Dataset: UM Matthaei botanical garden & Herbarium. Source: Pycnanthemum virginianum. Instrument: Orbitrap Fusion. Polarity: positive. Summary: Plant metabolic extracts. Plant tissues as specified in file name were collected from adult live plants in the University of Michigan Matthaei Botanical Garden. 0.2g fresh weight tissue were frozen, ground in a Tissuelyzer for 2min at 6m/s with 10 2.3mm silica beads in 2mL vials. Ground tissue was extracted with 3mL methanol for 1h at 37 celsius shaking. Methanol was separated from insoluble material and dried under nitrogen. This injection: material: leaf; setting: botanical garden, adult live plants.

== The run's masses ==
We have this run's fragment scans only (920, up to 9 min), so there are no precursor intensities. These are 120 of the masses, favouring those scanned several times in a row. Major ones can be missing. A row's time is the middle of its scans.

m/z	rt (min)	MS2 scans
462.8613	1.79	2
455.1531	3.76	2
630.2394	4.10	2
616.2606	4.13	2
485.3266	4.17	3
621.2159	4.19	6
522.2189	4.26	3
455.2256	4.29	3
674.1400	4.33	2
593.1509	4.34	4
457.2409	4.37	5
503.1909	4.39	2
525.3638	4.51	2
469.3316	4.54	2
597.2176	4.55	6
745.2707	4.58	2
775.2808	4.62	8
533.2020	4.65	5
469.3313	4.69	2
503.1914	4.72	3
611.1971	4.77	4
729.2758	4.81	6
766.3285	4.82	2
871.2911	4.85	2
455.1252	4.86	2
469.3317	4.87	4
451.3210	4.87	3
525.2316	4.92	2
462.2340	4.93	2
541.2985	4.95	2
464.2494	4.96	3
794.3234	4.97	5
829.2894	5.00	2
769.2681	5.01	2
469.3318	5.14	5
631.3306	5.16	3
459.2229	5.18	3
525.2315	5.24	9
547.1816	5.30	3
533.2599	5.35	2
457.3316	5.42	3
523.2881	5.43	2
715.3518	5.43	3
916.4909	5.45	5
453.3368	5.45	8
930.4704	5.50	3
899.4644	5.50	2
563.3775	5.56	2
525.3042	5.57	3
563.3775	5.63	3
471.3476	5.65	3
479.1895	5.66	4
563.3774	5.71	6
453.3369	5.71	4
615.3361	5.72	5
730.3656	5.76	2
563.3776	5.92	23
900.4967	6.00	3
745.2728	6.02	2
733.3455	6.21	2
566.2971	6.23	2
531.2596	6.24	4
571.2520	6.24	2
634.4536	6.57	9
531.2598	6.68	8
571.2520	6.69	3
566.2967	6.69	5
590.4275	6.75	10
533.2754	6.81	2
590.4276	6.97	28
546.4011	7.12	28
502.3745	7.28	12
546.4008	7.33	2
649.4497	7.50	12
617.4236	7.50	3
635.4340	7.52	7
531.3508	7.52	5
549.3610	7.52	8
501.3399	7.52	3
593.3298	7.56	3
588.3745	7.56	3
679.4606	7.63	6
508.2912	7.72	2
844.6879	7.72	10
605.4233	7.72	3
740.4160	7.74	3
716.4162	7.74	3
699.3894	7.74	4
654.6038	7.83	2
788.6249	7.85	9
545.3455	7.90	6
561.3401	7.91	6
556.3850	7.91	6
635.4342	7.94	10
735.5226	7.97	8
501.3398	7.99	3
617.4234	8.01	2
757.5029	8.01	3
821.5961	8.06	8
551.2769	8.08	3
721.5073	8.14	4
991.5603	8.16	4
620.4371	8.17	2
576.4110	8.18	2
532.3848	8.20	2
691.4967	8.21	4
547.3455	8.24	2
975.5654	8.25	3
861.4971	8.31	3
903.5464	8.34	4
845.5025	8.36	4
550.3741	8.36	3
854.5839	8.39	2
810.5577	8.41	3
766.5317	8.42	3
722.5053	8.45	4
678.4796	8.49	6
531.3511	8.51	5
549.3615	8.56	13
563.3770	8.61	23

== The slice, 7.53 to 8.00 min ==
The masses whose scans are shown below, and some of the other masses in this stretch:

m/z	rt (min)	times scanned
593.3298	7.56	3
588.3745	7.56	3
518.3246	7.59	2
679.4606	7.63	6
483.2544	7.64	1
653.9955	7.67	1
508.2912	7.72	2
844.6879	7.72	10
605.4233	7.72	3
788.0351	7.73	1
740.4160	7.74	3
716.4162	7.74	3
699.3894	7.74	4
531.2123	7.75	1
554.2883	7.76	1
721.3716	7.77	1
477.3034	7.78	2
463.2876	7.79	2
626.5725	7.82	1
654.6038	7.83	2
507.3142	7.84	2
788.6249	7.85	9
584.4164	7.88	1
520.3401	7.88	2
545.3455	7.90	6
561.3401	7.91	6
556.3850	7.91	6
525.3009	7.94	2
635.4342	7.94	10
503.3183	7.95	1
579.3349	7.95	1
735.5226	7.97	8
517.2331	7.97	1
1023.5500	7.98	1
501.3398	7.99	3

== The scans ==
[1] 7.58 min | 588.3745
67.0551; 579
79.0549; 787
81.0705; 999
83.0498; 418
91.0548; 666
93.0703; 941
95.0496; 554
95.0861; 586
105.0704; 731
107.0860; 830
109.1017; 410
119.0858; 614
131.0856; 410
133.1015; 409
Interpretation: Ion C30H54NO10+, likely [M+NH4]+ of C30H50O10; structure open.
Fragment ions:
- 67.0551 C5H7+
- 79.0549 C6H7+
- 81.0705 C6H9+
- 83.0498 C5H7O+
- 91.0548 C7H7+
- 93.0703 C7H9+
- 95.0496 C6H7O+
- 95.0861 C7H11+
- 105.0704 C8H9+
- 107.0860 C8H11+
- 109.1017 C8H13+
- 119.0858 C9H11+
- 131.0856 C10H11+
- 133.1015 C10H13+

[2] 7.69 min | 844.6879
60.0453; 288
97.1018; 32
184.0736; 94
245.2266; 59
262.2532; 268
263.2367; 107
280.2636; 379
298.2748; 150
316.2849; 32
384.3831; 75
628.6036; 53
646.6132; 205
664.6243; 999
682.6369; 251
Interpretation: Ion C48H94NO10+, likely [M+H]+ of C48H93NO10; structure open. Likely class: Sphingolipids.
Fragment ions:
- 60.0453 C2H6NO+
- 245.2266 C18H29+
- 262.2532 C18H32N+
- 263.2367 C18H31O+
- 280.2636 C18H34NO+
- 298.2748 C18H36NO2+
- 384.3831 C24H50NO2+
- 646.6132 C42H80NO3+
- 664.6243 C42H82NO4+
- 682.6369 C42H84NO5+

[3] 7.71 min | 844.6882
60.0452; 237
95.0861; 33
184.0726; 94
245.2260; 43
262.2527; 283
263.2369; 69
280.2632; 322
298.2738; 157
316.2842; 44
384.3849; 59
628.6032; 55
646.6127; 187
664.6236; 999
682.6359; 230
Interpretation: Ion C48H94NO10+, likely [M+H]+ of C48H93NO10; structure open.
Fragment ions:
- 60.0452 C2H6NO+
- 245.2260 C18H29+
- 262.2527 C18H32N+
- 263.2369 C18H31O+
- 280.2632 C18H34NO+
- 298.2738 C18H36NO2+
- 316.2842 C18H38NO3+
- 384.3849 C24H50NO2+
- 646.6127 C42H80NO3+
- 664.6236 C42H82NO4+
- 682.6359 C42H84NO5+

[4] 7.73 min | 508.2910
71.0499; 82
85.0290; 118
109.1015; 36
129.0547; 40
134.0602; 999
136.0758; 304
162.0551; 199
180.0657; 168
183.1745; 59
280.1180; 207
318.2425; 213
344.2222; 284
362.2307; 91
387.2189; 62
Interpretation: Ion C27H42NO8+, likely [M+H]+ of C27H41NO8; structure open.
Fragment ions:
- 71.0499 C4H7O+
- 85.0290 C4H5O2+
- 129.0547 C6H9O3+
- 134.0602 C8H8NO+
- 136.0758 C8H10NO+
- 162.0551 C9H8NO2+
- 180.0657 C9H10NO3+
- 183.1745 C12H23O+
- 280.1180 C14H18NO5+
- 318.2425 C20H32NO2+
- 344.2222 C21H30NO3+
- 387.2189 C23H31O5+
Ranked candidates for C27H41NO8 [M+H]+:
- CCCCCCCCCCCC(=O)NC(=Cc1ccc(OC2OC(C)C(O)C(O)C2O)cc1)C(=O)O (in silico) (0.19)
- none of these (0.81)

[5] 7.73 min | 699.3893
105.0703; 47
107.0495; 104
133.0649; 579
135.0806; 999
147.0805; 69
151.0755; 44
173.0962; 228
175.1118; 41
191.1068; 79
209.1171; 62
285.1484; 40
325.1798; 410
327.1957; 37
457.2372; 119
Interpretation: [M+H]+ of C43H54O8; a weak lead is CCCCOCC(O)COc1ccc(C(C)(C)c2ccc(OCC(O)COc3ccc(C(C)(C)c4ccc(OCC5CO5)cc4)cc3)cc2)cc1 or something close to it. Likely class: Benzene and substituted derivatives.
Fragment ions:
- 105.0703 C8H9+
- 107.0495 C7H7O+
- 133.0649 C9H9O+
- 135.0806 C9H11O+
- 147.0805 C10H11O+
- 151.0755 C9H11O2+
- 173.0962 C12H13O+
- 175.1118 C12H15O+
- 191.1068 C12H15O2+
- 209.1171 C12H17O3+
- 285.1484 C18H21O3+
- 325.1798 C21H25O3+
- 457.2372 C30H33O4+
Ranked candidates for C43H54O8 [M+H]+:
- CCCCOCC(O)COc1ccc(C(C)(C)c2ccc(OCC(O)COc3ccc(C(C)(C)c4ccc(OCC5CO5)cc4)cc3)cc2)cc1 (0.40)
- CC(C)COCC(O)COc1ccc(C(C)(C)c2ccc(OCC(O)COc3ccc(C(C)(C)c4ccc(OCC5CO5)cc4)cc3)cc2)cc1 (0.12)
- none of these (0.48)

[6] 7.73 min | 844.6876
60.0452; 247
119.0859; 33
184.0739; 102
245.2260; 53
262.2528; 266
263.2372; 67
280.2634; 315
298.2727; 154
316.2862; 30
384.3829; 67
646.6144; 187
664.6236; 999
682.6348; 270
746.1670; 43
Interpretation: Ion C48H94NO10+, likely [M+H]+ of C48H93NO10; structure open. Likely class: Sphingolipids.
Fragment ions:
- 60.0452 C2H6NO+
- 245.2260 C18H29+
- 262.2528 C18H32N+
- 263.2372 C18H31O+
- 280.2634 C18H34NO+
- 384.3829 C24H50NO2+
- 646.6144 C42H80NO3+
- 664.6236 C42H82NO4+
- 682.6348 C42H84NO5+

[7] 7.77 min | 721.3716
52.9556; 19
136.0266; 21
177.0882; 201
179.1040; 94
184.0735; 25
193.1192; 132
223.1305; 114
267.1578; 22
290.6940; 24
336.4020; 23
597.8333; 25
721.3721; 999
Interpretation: Elutes with scan 5, and the two masses fit one molecule, C43H54O8, as [M+H]+ there and [M+Na]+ here. So this ion is probably C43H54NaO8+.
Fragment ions:
- 177.0882 C9H14NaO2+
- 179.1040 C9H16NaO2+
- 223.1305 C11H20NaO3+
- 267.1578 C13H24NaO4+
- 721.3721 C43H54NaO8+ precursor

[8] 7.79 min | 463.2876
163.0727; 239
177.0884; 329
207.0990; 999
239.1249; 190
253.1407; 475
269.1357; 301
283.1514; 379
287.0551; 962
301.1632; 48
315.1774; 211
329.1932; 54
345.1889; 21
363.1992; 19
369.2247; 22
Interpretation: Ion formula probably C19H39N6O7+.
Fragment ions:
- 163.0727 C6H7N6+
- 269.1357 C9H21N2O7+
- 283.1514 C10H23N2O7+
- 301.1632 C11H21N6O4+
- 315.1774 C12H23N6O4+
- 329.1932 C13H25N6O4+

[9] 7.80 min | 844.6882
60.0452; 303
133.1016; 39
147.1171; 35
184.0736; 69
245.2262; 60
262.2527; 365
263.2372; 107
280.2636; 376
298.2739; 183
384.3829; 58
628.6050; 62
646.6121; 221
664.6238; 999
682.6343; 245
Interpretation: Ion C48H94NO10+, likely [M+H]+ of C48H93NO10; structure open. Likely class: Sphingolipids.
Fragment ions:
- 60.0452 C2H6NO+
- 245.2262 C18H29+
- 262.2527 C18H32N+
- 263.2372 C18H31O+
- 280.2636 C18H34NO+
- 298.2739 C18H36NO2+
- 384.3829 C24H50NO2+
- 646.6121 C42H80NO3+
- 664.6238 C42H82NO4+
- 682.6343 C42H84NO5+

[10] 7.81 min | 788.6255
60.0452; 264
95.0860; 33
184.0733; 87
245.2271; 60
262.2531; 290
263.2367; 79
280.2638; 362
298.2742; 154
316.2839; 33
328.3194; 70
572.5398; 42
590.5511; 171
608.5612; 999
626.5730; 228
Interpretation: A weak lead: HexCer 38:1;O4, C44H85NO10, [M+H]+.
Fragment ions:
- 60.0452 C2H6NO+
- 245.2271 C18H29+
- 262.2531 C18H32N+
- 263.2367 C18H31O+
- 280.2638 C18H34NO+
- 298.2742 C18H36NO2+
- 590.5511 C38H72NO3+
- 608.5612 C38H74NO4+
- 626.5730 C38H76NO5+

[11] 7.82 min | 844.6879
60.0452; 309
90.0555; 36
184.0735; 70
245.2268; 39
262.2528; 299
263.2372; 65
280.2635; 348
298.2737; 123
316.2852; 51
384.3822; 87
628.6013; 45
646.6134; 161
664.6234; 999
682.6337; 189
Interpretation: Ion C48H94NO10+, likely [M+H]+ of C48H93NO10; structure open. Likely class: Sphingolipids.
Fragment ions:
- 60.0452 C2H6NO+
- 262.2528 C18H32N+
- 263.2372 C18H31O+
- 280.2635 C18H34NO+
- 298.2737 C18H36NO2+
- 316.2852 C18H38NO3+
- 646.6134 C42H80NO3+
- 664.6234 C42H82NO4+
- 682.6337 C42H84NO5+

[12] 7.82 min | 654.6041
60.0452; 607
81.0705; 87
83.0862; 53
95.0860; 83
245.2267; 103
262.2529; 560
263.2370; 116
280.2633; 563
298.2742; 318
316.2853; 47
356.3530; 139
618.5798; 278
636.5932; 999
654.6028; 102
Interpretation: Ion C40H80NO5+, likely [M+H]+ of C40H79NO5; structure open. Likely class: Sphingolipids.
Fragment ions:
- 60.0452 C2H6NO+
- 81.0705 C6H9+
- 83.0862 C6H11+
- 95.0860 C7H11+
- 245.2267 C18H29+
- 262.2529 C18H32N+
- 263.2370 C18H31O+
- 280.2633 C18H34NO+
- 298.2742 C18H36NO2+
- 316.2853 C18H38NO3+
- 356.3530 C22H46NO2+
- 636.5932 C40H78NO4+ (loss of H2O)
- 654.6028 C40H80NO5+ precursor

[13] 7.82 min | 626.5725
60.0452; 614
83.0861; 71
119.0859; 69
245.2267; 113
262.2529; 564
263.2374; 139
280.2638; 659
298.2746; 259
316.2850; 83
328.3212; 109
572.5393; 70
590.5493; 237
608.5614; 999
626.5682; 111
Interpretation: Composition C38H76NO5+; not identified further.
Fragment ions:
- 60.0452 C2H6NO+
- 83.0861 C6H11+
- 119.0859 C9H11+
- 245.2267 C18H29+
- 262.2529 C18H32N+
- 263.2374 C18H31O+
- 280.2638 C18H34NO+
- 298.2746 C18H36NO2+
- 316.2850 C18H38NO3+
- 328.3212 C20H42NO2+
- 590.5493 C38H72NO3+ (loss of 2 H2O)
- 608.5614 C38H74NO4+ (loss of H2O)
- 626.5682 C38H76NO5+ precursor

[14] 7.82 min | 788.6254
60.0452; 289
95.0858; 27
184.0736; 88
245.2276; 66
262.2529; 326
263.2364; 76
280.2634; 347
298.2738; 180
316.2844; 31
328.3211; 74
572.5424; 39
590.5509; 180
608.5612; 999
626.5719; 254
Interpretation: Ion C44H86NO10+, likely [M+H]+ of C44H85NO10; structure open.
Fragment ions:
- 60.0452 C2H6NO+
- 245.2276 C18H29+
- 262.2529 C18H32N+
- 263.2364 C18H31O+
- 280.2634 C18H34NO+
- 298.2738 C18H36NO2+
- 328.3211 C20H42NO2+
- 590.5509 C38H72NO3+
- 608.5612 C38H74NO4+
- 626.5719 C38H76NO5+

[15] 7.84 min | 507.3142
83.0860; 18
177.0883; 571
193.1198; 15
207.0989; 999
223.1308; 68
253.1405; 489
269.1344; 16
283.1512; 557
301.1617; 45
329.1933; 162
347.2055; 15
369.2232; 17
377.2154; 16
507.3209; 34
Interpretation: Unassigned.

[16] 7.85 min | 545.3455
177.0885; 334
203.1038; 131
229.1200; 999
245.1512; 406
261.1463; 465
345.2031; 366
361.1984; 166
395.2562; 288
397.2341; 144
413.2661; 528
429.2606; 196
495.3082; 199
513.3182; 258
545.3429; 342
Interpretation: Ion C30H50NaO7+, likely [M+Na]+ of C30H50O7; structure open. This scan alone may not settle the call.
Fragment ions:
- 177.0885 C9H14NaO2+
- 203.1038 C11H16NaO2+
- 229.1200 C13H18NaO2+
- 245.1512 C14H22NaO2+
- 261.1463 C14H22NaO3+
- 345.2031 C19H30NaO4+
- 361.1984 C19H30NaO5+
- 395.2562 C24H36NaO3+
- 397.2341 C23H34NaO4+
- 413.2661 C24H38NaO4+
- 429.2606 C24H38NaO5+
- 513.3182 C29H46NaO6+ (loss of CH4O)
- 545.3429 C30H50NaO7+ precursor

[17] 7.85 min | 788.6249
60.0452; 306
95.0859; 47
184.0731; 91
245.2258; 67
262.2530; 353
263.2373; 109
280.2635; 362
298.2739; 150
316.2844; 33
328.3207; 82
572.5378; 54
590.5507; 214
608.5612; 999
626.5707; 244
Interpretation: A weak lead: HexCer 38:1;O4, C44H85NO10, [M+H]+.
Fragment ions:
- 60.0452 C2H6NO+
- 95.0859 C7H11+
- 245.2258 C18H29+
- 262.2530 C18H32N+
- 263.2373 C18H31O+
- 280.2635 C18H34NO+
- 298.2739 C18H36NO2+
- 328.3207 C20H42NO2+
- 590.5507 C38H72NO3+
- 608.5612 C38H74NO4+
- 626.5707 C38H76NO5+

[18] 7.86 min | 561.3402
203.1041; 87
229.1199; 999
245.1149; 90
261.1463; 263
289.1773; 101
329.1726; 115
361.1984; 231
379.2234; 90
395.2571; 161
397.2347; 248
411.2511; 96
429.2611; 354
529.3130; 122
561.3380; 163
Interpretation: Ion C30H50NaO8+, likely [M+Na]+ of C30H50O8; structure open. Another ion of the same compound would help confirm this.
Fragment ions:
- 203.1041 C11H16NaO2+
- 229.1199 C13H18NaO2+
- 245.1149 C13H18NaO3+
- 261.1463 C14H22NaO3+
- 289.1773 C16H26NaO3+
- 329.1726 C18H26NaO4+
- 361.1984 C19H30NaO5+
- 395.2571 C24H36NaO3+
- 397.2347 C23H34NaO4+
- 411.2511 C24H36NaO4+
- 429.2611 C24H38NaO5+
- 529.3130 C29H46NaO7+ (loss of CH4O)
- 561.3380 C30H50NaO8+ precursor

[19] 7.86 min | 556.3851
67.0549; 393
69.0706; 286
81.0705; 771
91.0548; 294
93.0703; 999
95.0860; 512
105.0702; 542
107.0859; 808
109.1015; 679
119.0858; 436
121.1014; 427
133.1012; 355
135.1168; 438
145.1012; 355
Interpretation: Comes out with scan 18, and the two masses fit one molecule, C30H50O8, as [M+Na]+ there and [M+NH4]+ here. That would make the ion C30H54NO8+.
Fragment ions:
- 67.0549 C5H7+
- 69.0706 C5H9+
- 81.0705 C6H9+
- 91.0548 C7H7+
- 93.0703 C7H9+
- 95.0860 C7H11+
- 105.0702 C8H9+
- 107.0859 C8H11+
- 109.1015 C8H13+
- 119.0858 C9H11+
- 121.1014 C9H13+
- 133.1012 C10H13+
- 135.1168 C10H15+
- 145.1012 C11H13+

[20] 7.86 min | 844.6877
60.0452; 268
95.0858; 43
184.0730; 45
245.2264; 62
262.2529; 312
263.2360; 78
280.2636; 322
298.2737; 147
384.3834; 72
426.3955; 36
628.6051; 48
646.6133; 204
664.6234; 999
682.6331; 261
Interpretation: Ion C48H94NO10+, likely [M+H]+ of C48H93NO10; structure open. Likely class: Sphingolipids.
Fragment ions:
- 60.0452 C2H6NO+
- 95.0858 C7H11+
- 245.2264 C18H29+
- 262.2529 C18H32N+
- 280.2636 C18H34NO+
- 298.2737 C18H36NO2+
- 384.3834 C24H50NO2+
- 646.6133 C42H80NO3+
- 664.6234 C42H82NO4+
- 682.6331 C42H84NO5+

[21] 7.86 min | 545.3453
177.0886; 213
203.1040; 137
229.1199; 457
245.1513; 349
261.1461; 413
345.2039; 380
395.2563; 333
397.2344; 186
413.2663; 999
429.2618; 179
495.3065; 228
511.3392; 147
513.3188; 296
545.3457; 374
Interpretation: Ion C30H50NaO7+, likely [M+Na]+ of C30H50O7; structure open. This scan alone may not settle the call.
Fragment ions:
- 177.0886 C9H14NaO2+
- 203.1040 C11H16NaO2+
- 229.1199 C13H18NaO2+
- 245.1513 C14H22NaO2+
- 261.1461 C14H22NaO3+
- 345.2039 C19H30NaO4+
- 395.2563 C24H36NaO3+
- 397.2344 C23H34NaO4+
- 413.2663 C24H38NaO4+
- 429.2618 C24H38NaO5+
- 513.3188 C29H46NaO6+ (loss of CH4O)
- 545.3457 C30H50NaO7+ precursor

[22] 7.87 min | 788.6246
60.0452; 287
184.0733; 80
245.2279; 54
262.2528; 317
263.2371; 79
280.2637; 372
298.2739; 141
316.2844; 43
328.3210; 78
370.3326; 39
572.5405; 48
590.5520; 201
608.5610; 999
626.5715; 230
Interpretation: Ion C44H86NO10+, likely [M+H]+ of C44H85NO10; structure open. Likely class: Fatty Acyls.
Fragment ions:
- 60.0452 C2H6NO+
- 245.2279 C18H29+
- 262.2528 C18H32N+
- 263.2371 C18H31O+
- 280.2637 C18H34NO+
- 298.2739 C18H36NO2+
- 316.2844 C18H38NO3+
- 328.3210 C20H42NO2+
- 590.5520 C38H72NO3+
- 608.5610 C38H74NO4+
- 626.5715 C38H76NO5+

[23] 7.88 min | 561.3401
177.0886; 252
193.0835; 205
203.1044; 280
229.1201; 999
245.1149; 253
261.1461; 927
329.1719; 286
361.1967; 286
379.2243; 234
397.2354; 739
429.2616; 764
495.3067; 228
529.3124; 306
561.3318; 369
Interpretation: Ion C30H50NaO8+, likely [M+Na]+ of C30H50O8; structure open. Another ion of the same compound would help confirm this.
Fragment ions:
- 177.0886 C9H14NaO2+
- 193.0835 C9H14NaO3+
- 203.1044 C11H16NaO2+
- 229.1201 C13H18NaO2+
- 245.1149 C13H18NaO3+
- 261.1461 C14H22NaO3+
- 329.1719 C18H26NaO4+
- 397.2354 C23H34NaO4+
- 429.2616 C24H38NaO5+
- 529.3124 C29H46NaO7+ (loss of CH4O)

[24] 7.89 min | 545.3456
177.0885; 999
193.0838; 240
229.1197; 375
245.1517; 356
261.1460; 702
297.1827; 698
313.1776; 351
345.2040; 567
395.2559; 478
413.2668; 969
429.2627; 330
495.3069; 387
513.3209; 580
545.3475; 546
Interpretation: Ion C30H50NaO7+, likely [M+Na]+ of C30H50O7; structure open. This scan alone may not settle the call.
Fragment ions:
- 177.0885 C9H14NaO2+
- 193.0838 C9H14NaO3+
- 229.1197 C13H18NaO2+
- 245.1517 C14H22NaO2+
- 261.1460 C14H22NaO3+
- 297.1827 C18H26NaO2+
- 313.1776 C18H26NaO3+
- 345.2040 C19H30NaO4+
- 395.2559 C24H36NaO3+
- 413.2668 C24H38NaO4+
- 429.2627 C24H38NaO5+
- 513.3209 C29H46NaO6+ (loss of CH4O)
- 545.3475 C30H50NaO7+ precursor

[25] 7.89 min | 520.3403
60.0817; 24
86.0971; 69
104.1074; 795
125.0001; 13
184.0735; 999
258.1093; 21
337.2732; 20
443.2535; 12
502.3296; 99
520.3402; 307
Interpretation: Fragments are those of a lysophosphatidylcholine. Mass fits LPC 18:2, C26H50NO7P, as [M+H]+. The chain is known only by its carbons and double bonds.
Fragment ions:
- 86.0971 C5H12N+
- 104.1074 C5H14NO+
- 184.0735 C5H15NO4P+
- 502.3296 C26H49NO6P+ (loss of H2O)
- 520.3402 C26H51NO7P+ precursor

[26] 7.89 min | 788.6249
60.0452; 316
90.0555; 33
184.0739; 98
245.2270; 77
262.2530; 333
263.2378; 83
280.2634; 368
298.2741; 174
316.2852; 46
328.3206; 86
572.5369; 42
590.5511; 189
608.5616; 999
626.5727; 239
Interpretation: A weak lead: HexCer 38:1;O4, C44H85NO10, [M+H]+.
Fragment ions:
- 60.0452 C2H6NO+
- 245.2270 C18H29+
- 262.2530 C18H32N+
- 263.2378 C18H31O+
- 280.2634 C18H34NO+
- 298.2741 C18H36NO2+
- 316.2852 C18H38NO3+
- 328.3206 C20H42NO2+
- 590.5511 C38H72NO3+
- 608.5616 C38H74NO4+
- 626.5727 C38H76NO5+

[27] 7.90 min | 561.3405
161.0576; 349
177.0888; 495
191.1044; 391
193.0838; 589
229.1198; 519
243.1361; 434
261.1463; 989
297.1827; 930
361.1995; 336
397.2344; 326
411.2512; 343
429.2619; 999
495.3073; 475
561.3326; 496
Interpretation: Ion C30H50NaO8+, likely [M+Na]+ of C30H50O8; structure open. Another ion of the same compound would help confirm this.
Fragment ions:
- 161.0576 C8H10NaO2+
- 177.0888 C9H14NaO2+
- 191.1044 C10H16NaO2+
- 193.0838 C9H14NaO3+
- 229.1198 C13H18NaO2+
- 243.1361 C14H20NaO2+
- 261.1463 C14H22NaO3+
- 297.1827 C18H26NaO2+
- 361.1995 C19H30NaO5+
- 397.2344 C23H34NaO4+
- 411.2512 C24H36NaO4+
- 429.2619 C24H38NaO5+

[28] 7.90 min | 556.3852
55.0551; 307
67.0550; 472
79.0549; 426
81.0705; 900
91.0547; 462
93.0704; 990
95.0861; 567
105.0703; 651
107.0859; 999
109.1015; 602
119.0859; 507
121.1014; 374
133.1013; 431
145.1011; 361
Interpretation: Comes out with scan 18, and the two masses fit one molecule, C30H50O8, as [M+Na]+ there and [M+NH4]+ here. The ion is then C30H54NO8+.
Fragment ions:
- 55.0551 C4H7+
- 67.0550 C5H7+
- 79.0549 C6H7+
- 81.0705 C6H9+
- 91.0547 C7H7+
- 93.0704 C7H9+
- 95.0861 C7H11+
- 105.0703 C8H9+
- 107.0859 C8H11+
- 109.1015 C8H13+
- 119.0859 C9H11+
- 121.1014 C9H13+
- 133.1013 C10H13+
- 145.1011 C11H13+
Ranked candidates for C30H50O8 [M+NH4]+:
- CCC(O)C(C)C1OC1CC(C)C=CC=C(C)C1OC(=O)CC(O)CCC(C)(O)C(OC(C)=O)CCC1C (0.10)
- 5-O-mycarosyltylactone, CCC1CC(C)C(=O)C=CC(C)=CC(C)C(CC)OC(=O)CC(O)C(C)C1OC1CC(C)(O)C(O)C(C)O1 (0.04)
- none of these (0.86)

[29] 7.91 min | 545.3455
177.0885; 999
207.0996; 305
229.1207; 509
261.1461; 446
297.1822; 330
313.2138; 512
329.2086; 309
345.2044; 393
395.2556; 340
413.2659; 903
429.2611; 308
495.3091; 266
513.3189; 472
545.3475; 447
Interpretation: Ion C30H50NaO7+, likely [M+Na]+ of C30H50O7; structure open. This scan alone may not settle the call.
Fragment ions:
- 177.0885 C9H14NaO2+
- 207.0996 C10H16NaO3+
- 229.1207 C13H18NaO2+
- 261.1461 C14H22NaO3+
- 297.1822 C18H26NaO2+
- 313.2138 C19H30NaO2+
- 329.2086 C19H30NaO3+
- 345.2044 C19H30NaO4+
- 395.2556 C24H36NaO3+
- 413.2659 C24H38NaO4+
- 429.2611 C24H38NaO5+
- 513.3189 C29H46NaO6+ (loss of CH4O)
- 545.3475 C30H50NaO7+ precursor

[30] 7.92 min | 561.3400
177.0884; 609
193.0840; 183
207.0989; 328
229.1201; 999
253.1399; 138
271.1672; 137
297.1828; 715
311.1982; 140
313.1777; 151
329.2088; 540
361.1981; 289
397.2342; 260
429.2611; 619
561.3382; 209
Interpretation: Ion C30H50NaO8+, likely [M+Na]+ of C30H50O8; structure open. Another ion of the same compound would help confirm this.
Fragment ions:
- 177.0884 C9H14NaO2+
- 193.0840 C9H14NaO3+
- 207.0989 C10H16NaO3+
- 229.1201 C13H18NaO2+
- 271.1672 C16H24NaO2+
- 297.1828 C18H26NaO2+
- 311.1982 C19H28NaO2+
- 313.1777 C18H26NaO3+
- 329.2088 C19H30NaO3+
- 361.1981 C19H30NaO5+
- 397.2342 C23H34NaO4+
- 429.2611 C24H38NaO5+
- 561.3382 C30H50NaO8+ precursor

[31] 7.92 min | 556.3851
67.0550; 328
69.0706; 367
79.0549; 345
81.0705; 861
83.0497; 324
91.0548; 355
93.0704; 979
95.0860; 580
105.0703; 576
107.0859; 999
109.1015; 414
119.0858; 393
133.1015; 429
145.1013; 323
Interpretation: Comes out with scan 18, and the two masses fit one molecule, C30H50O8, as [M+Na]+ there and [M+NH4]+ here. The ion is then C30H54NO8+.
Fragment ions:
- 67.0550 C5H7+
- 69.0706 C5H9+
- 79.0549 C6H7+
- 81.0705 C6H9+
- 83.0497 C5H7O+
- 91.0548 C7H7+
- 93.0704 C7H9+
- 95.0860 C7H11+
- 105.0703 C8H9+
- 107.0859 C8H11+
- 109.1015 C8H13+
- 119.0858 C9H11+
- 133.1015 C10H13+
- 145.1013 C11H13+
Ranked candidates for C30H50O8 [M+NH4]+:
- CCC(O)C(C)C1OC1CC(C)C=CC=C(C)C1OC(=O)CC(O)CCC(C)(O)C(OC(C)=O)CCC1C (0.10)
- 5-O-mycarosyltylactone, CCC1CC(C)C(=O)C=CC(C)=CC(C)C(CC)OC(=O)CC(O)C(C)C1OC1CC(C)(O)C(O)C(C)O1 (0.04)
- none of these (0.86)

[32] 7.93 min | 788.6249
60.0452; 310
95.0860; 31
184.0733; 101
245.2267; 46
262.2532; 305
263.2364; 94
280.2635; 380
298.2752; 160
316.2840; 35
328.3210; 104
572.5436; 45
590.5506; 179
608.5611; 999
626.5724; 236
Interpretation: A weak lead: HexCer 38:1;O4, C44H85NO10, [M+H]+.
Fragment ions:
- 60.0452 C2H6NO+
- 245.2267 C18H29+
- 262.2532 C18H32N+
- 263.2364 C18H31O+
- 280.2635 C18H34NO+
- 298.2752 C18H36NO2+
- 328.3210 C20H42NO2+
- 590.5506 C38H72NO3+
- 608.5611 C38H74NO4+
- 626.5724 C38H76NO5+

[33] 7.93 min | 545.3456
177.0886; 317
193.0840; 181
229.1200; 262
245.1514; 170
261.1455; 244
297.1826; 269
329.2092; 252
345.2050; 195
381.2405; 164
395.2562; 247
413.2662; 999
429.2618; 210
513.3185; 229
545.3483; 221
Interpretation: Ion C30H50NaO7+, likely [M+Na]+ of C30H50O7; structure open. This scan alone may not settle the call.
Fragment ions:
- 177.0886 C9H14NaO2+
- 193.0840 C9H14NaO3+
- 229.1200 C13H18NaO2+
- 245.1514 C14H22NaO2+
- 261.1455 C14H22NaO3+
- 297.1826 C18H26NaO2+
- 329.2092 C19H30NaO3+
- 345.2050 C19H30NaO4+
- 381.2405 C23H34NaO3+
- 395.2562 C24H36NaO3+
- 413.2662 C24H38NaO4+
- 429.2618 C24H38NaO5+
- 513.3185 C29H46NaO6+ (loss of CH4O)
- 545.3483 C30H50NaO7+ precursor

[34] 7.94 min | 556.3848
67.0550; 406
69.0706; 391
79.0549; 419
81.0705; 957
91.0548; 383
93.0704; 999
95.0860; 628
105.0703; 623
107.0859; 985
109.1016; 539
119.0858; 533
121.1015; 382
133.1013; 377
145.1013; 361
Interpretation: Appears at about the same time as scan 18, and together they fit one molecule, C30H50O8, as [M+Na]+ there and [M+NH4]+ here. That would make the ion C30H54NO8+.
Fragment ions:
- 67.0550 C5H7+
- 69.0706 C5H9+
- 79.0549 C6H7+
- 81.0705 C6H9+
- 91.0548 C7H7+
- 93.0704 C7H9+
- 95.0860 C7H11+
- 105.0703 C8H9+
- 107.0859 C8H11+
- 109.1016 C8H13+
- 119.0858 C9H11+
- 121.1015 C9H13+
- 133.1013 C10H13+
- 145.1013 C11H13+
Ranked candidates for C30H50O8 [M+NH4]+:
- CCC(O)C(C)C1OC1CC(C)C=CC=C(C)C1OC(=O)CC(O)CCC(C)(O)C(OC(C)=O)CCC1C (0.10)
- 5-O-mycarosyltylactone, CCC1CC(C)C(=O)C=CC(C)=CC(C)C(CC)OC(=O)CC(O)C(C)C1OC1CC(C)(O)C(O)C(C)O1 (0.04)
- none of these (0.86)

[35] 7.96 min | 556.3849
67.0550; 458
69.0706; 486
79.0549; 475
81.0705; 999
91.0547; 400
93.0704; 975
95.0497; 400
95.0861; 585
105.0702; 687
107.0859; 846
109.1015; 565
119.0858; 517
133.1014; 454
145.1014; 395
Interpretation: Comes out with scan 18, and the two masses fit one molecule, C30H50O8, as [M+Na]+ there and [M+NH4]+ here. So this ion is probably C30H54NO8+.
Fragment ions:
- 67.0550 C5H7+
- 69.0706 C5H9+
- 79.0549 C6H7+
- 81.0705 C6H9+
- 91.0547 C7H7+
- 93.0704 C7H9+
- 95.0497 C6H7O+
- 95.0861 C7H11+
- 105.0702 C8H9+
- 107.0859 C8H11+
- 109.1015 C8H13+
- 119.0858 C9H11+
- 133.1014 C10H13+
- 145.1014 C11H13+
Ranked candidates for C30H50O8 [M+NH4]+:
- CCC(O)C(C)C1OC1CC(C)C=CC=C(C)C1OC(=O)CC(O)CCC(C)(O)C(OC(C)=O)CCC1C (0.10)
- 5-O-mycarosyltylactone, CCC1CC(C)C(=O)C=CC(C)=CC(C)C(CC)OC(=O)CC(O)C(C)C1OC1CC(C)(O)C(O)C(C)O1 (0.04)
- none of these (0.86)

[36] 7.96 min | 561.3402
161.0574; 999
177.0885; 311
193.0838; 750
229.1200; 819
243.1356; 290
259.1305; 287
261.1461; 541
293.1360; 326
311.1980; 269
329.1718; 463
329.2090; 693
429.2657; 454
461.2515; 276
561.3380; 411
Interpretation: Ion C30H50NaO8+, likely [M+Na]+ of C30H50O8; structure open. Another ion of the same compound would help confirm this.
Fragment ions:
- 161.0574 C8H10NaO2+
- 177.0885 C9H14NaO2+
- 193.0838 C9H14NaO3+
- 229.1200 C13H18NaO2+
- 243.1356 C14H20NaO2+
- 259.1305 C14H20NaO3+
- 261.1461 C14H22NaO3+
- 293.1360 C14H22NaO5+
- 311.1980 C19H28NaO2+
- 329.1718 C18H26NaO4+
- 329.2090 C19H30NaO3+
- 461.2515 C24H38NaO7+
- 561.3380 C30H50NaO8+ precursor

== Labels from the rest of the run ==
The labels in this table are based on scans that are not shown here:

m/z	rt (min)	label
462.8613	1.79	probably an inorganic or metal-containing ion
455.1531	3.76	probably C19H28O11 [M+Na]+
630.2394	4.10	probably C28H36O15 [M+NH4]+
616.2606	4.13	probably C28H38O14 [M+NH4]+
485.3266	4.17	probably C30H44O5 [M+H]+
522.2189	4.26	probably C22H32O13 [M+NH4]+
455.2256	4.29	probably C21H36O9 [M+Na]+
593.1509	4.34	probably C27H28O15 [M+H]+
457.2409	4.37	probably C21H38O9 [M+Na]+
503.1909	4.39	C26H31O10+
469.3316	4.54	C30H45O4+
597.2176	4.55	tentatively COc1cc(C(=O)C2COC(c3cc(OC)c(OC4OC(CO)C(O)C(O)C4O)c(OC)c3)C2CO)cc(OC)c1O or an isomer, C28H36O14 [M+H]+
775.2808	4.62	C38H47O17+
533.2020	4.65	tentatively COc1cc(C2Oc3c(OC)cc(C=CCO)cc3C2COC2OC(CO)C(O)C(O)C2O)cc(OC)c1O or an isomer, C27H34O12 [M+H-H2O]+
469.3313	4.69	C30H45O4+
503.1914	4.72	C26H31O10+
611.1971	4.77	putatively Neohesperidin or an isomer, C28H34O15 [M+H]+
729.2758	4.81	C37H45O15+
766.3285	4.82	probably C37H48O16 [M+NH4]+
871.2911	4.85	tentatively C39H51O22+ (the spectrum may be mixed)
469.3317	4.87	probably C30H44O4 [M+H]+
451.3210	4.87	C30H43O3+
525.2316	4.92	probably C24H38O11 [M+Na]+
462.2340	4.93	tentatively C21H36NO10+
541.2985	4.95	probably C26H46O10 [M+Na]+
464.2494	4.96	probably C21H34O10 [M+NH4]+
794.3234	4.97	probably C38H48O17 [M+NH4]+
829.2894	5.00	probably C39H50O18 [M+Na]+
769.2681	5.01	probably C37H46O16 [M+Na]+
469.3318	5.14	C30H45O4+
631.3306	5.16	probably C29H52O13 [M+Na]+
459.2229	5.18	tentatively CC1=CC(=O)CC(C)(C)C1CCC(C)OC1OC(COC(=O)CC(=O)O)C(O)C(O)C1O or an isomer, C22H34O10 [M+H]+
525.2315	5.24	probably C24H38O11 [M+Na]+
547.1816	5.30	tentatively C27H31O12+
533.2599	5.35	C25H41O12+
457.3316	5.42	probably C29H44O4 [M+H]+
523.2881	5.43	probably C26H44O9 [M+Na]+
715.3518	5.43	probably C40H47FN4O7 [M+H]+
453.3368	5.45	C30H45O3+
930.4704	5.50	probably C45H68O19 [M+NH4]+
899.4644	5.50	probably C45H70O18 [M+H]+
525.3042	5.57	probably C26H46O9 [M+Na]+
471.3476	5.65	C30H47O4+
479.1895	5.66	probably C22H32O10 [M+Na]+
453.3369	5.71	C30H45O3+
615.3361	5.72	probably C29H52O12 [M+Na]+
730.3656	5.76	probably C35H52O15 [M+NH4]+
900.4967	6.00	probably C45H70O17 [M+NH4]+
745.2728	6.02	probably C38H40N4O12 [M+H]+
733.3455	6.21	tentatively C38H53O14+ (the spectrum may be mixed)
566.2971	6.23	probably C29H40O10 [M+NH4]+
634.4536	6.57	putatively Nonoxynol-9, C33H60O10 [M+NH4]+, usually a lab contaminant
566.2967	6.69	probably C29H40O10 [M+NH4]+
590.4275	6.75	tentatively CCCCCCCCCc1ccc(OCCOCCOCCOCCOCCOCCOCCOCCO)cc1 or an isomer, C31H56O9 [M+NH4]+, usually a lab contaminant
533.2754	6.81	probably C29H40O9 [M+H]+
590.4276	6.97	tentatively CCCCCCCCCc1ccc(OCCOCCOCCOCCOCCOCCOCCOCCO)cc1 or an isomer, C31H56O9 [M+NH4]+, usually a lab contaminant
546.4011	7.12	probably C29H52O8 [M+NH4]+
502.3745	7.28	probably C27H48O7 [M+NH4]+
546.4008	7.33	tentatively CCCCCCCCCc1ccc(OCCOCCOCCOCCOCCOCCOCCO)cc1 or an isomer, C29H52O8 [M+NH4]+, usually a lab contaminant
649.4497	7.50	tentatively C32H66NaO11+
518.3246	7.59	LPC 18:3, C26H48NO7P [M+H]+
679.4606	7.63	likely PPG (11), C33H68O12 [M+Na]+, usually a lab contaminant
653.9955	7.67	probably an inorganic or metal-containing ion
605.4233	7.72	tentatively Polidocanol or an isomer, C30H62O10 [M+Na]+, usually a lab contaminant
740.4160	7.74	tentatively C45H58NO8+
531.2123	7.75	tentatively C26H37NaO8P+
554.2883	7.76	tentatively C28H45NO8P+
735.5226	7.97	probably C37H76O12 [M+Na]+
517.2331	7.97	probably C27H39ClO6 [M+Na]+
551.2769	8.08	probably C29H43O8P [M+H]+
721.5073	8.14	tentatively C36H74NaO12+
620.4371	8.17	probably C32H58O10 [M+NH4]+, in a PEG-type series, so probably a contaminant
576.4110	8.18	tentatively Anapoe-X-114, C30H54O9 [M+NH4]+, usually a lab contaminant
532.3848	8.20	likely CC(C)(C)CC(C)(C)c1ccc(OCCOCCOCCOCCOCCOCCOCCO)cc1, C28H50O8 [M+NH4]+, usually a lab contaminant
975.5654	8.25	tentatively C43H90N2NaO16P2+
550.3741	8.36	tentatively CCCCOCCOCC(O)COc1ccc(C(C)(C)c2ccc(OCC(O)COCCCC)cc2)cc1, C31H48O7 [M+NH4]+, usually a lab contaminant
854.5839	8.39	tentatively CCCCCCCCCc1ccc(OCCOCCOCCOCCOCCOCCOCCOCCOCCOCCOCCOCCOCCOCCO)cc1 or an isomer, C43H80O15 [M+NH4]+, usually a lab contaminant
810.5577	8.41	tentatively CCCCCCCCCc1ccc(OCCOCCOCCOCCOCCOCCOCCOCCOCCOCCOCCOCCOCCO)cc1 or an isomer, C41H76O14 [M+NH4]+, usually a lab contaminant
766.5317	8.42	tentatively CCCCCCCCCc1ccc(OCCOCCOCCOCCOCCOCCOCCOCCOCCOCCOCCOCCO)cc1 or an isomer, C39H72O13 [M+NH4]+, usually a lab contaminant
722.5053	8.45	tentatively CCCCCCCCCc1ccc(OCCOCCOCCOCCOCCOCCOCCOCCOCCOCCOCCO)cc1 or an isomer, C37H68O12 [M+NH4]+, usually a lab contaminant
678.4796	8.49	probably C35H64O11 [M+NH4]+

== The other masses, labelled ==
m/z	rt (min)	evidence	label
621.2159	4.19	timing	probably [M+Na]+ of the molecule that gives 616.2606 (C28H38O14)
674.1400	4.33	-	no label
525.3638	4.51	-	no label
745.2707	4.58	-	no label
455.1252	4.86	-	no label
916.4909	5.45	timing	probably [M+NH4]+ of the molecule that gives 899.4644 (C45H70O18)
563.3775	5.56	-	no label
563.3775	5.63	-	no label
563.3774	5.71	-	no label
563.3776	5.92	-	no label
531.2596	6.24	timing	probably [M+H-H2O]+ of the molecule that gives 566.2971 (C29H40O10)
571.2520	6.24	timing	probably [M+Na]+ of the molecule that gives 566.2971 (C29H40O10)
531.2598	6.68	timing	probably [M+H-H2O]+ of the molecule that gives 566.2967 (C29H40O10)
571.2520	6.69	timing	probably [M+Na]+ of the molecule that gives 566.2967 (C29H40O10)
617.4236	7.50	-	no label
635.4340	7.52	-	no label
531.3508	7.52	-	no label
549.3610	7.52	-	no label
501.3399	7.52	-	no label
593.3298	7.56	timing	probably [M+Na]+ of the molecule that gives 588.3745 (C30H50O10)
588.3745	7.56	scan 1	probably C30H50O10 [M+NH4]+
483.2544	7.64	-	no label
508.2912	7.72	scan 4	probably C27H41NO8 [M+H]+
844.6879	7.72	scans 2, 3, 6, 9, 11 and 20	probably C48H93NO10 [M+H]+
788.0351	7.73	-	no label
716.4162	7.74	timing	probably [M+NH4]+ of the molecule that gives 699.3894 (C43H54O8)
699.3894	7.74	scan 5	tentatively CCCCOCC(O)COc1ccc(C(C)(C)c2ccc(OCC(O)COc3ccc(C(C)(C)c4ccc(OCC5CO5)cc4)cc3)cc2)cc1 or an isomer, C43H54O8 [M+H]+
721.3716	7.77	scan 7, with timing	probably [M+Na]+ of the molecule that gives 699.3894 (C43H54O8)
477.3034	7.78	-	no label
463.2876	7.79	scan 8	tentatively C19H39N6O7+
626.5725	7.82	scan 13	C38H76NO5+
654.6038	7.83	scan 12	probably C40H79NO5 [M+H]+
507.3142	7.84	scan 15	no label
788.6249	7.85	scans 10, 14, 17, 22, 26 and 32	tentatively HexCer 38:1;O4, C44H85NO10 [M+H]+
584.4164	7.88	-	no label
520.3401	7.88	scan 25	LPC 18:2, C26H50NO7P [M+H]+
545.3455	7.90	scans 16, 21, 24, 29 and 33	probably C30H50O7 [M+Na]+
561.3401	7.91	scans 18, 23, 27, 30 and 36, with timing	probably [M+Na]+ of the molecule that gives 556.3850 (C30H50O8)
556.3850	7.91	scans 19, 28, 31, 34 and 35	probably C30H50O8 [M+NH4]+
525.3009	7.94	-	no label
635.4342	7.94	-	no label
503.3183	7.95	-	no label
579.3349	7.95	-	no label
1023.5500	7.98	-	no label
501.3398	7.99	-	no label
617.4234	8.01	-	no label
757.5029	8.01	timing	probably [M+2Na-H]+ of the molecule that gives 735.5226 (C37H76O12)
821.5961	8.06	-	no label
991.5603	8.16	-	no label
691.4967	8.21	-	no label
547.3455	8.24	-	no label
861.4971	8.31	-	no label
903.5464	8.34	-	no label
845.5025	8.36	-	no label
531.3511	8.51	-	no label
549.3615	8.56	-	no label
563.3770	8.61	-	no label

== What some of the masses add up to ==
- At 4.13 min, 2 masses probably come from one molecule, C28H38O14: 616.2606 [M+NH4]+ and 621.2159 [M+Na]+.
- At 5.50 min, 2 masses probably come from one molecule, C45H70O18: 899.4644 [M+H]+ and 916.4909 [M+NH4]+.
- At 6.23 min, 3 masses probably come from one molecule, C29H40O10: 566.2971 [M+NH4]+, 571.2520 [M+Na]+ and 531.2596 [M+H-H2O]+.
- At 6.69 min, 3 masses probably come from one molecule, C29H40O10: 566.2967 [M+NH4]+, 571.2520 [M+Na]+ and 531.2598 [M+H-H2O]+.
- At 7.56 min, 2 masses probably come from one molecule, C30H50O10: 588.3745 [M+NH4]+ and 593.3298 [M+Na]+.
- At 7.74 min, 3 masses probably come from one molecule, tentatively CCCCOCC(O)COc1ccc(C(C)(C)c2ccc(OCC(O)COc3ccc(C(C)(C)c4ccc(OCC5CO5)cc4)cc3)cc2)cc1 or an isomer (C43H54O8): 699.3894 [M+H]+, 721.3716 [M+Na]+ and 716.4162 [M+NH4]+.
- At 7.91 min, 2 masses probably come from one molecule, C30H50O8: 556.3850 [M+NH4]+ and 561.3401 [M+Na]+.
- At 7.97 min, 2 masses probably come from one molecule, C37H76O12: 735.5226 [M+Na]+ and 757.5029 [M+2Na-H]+.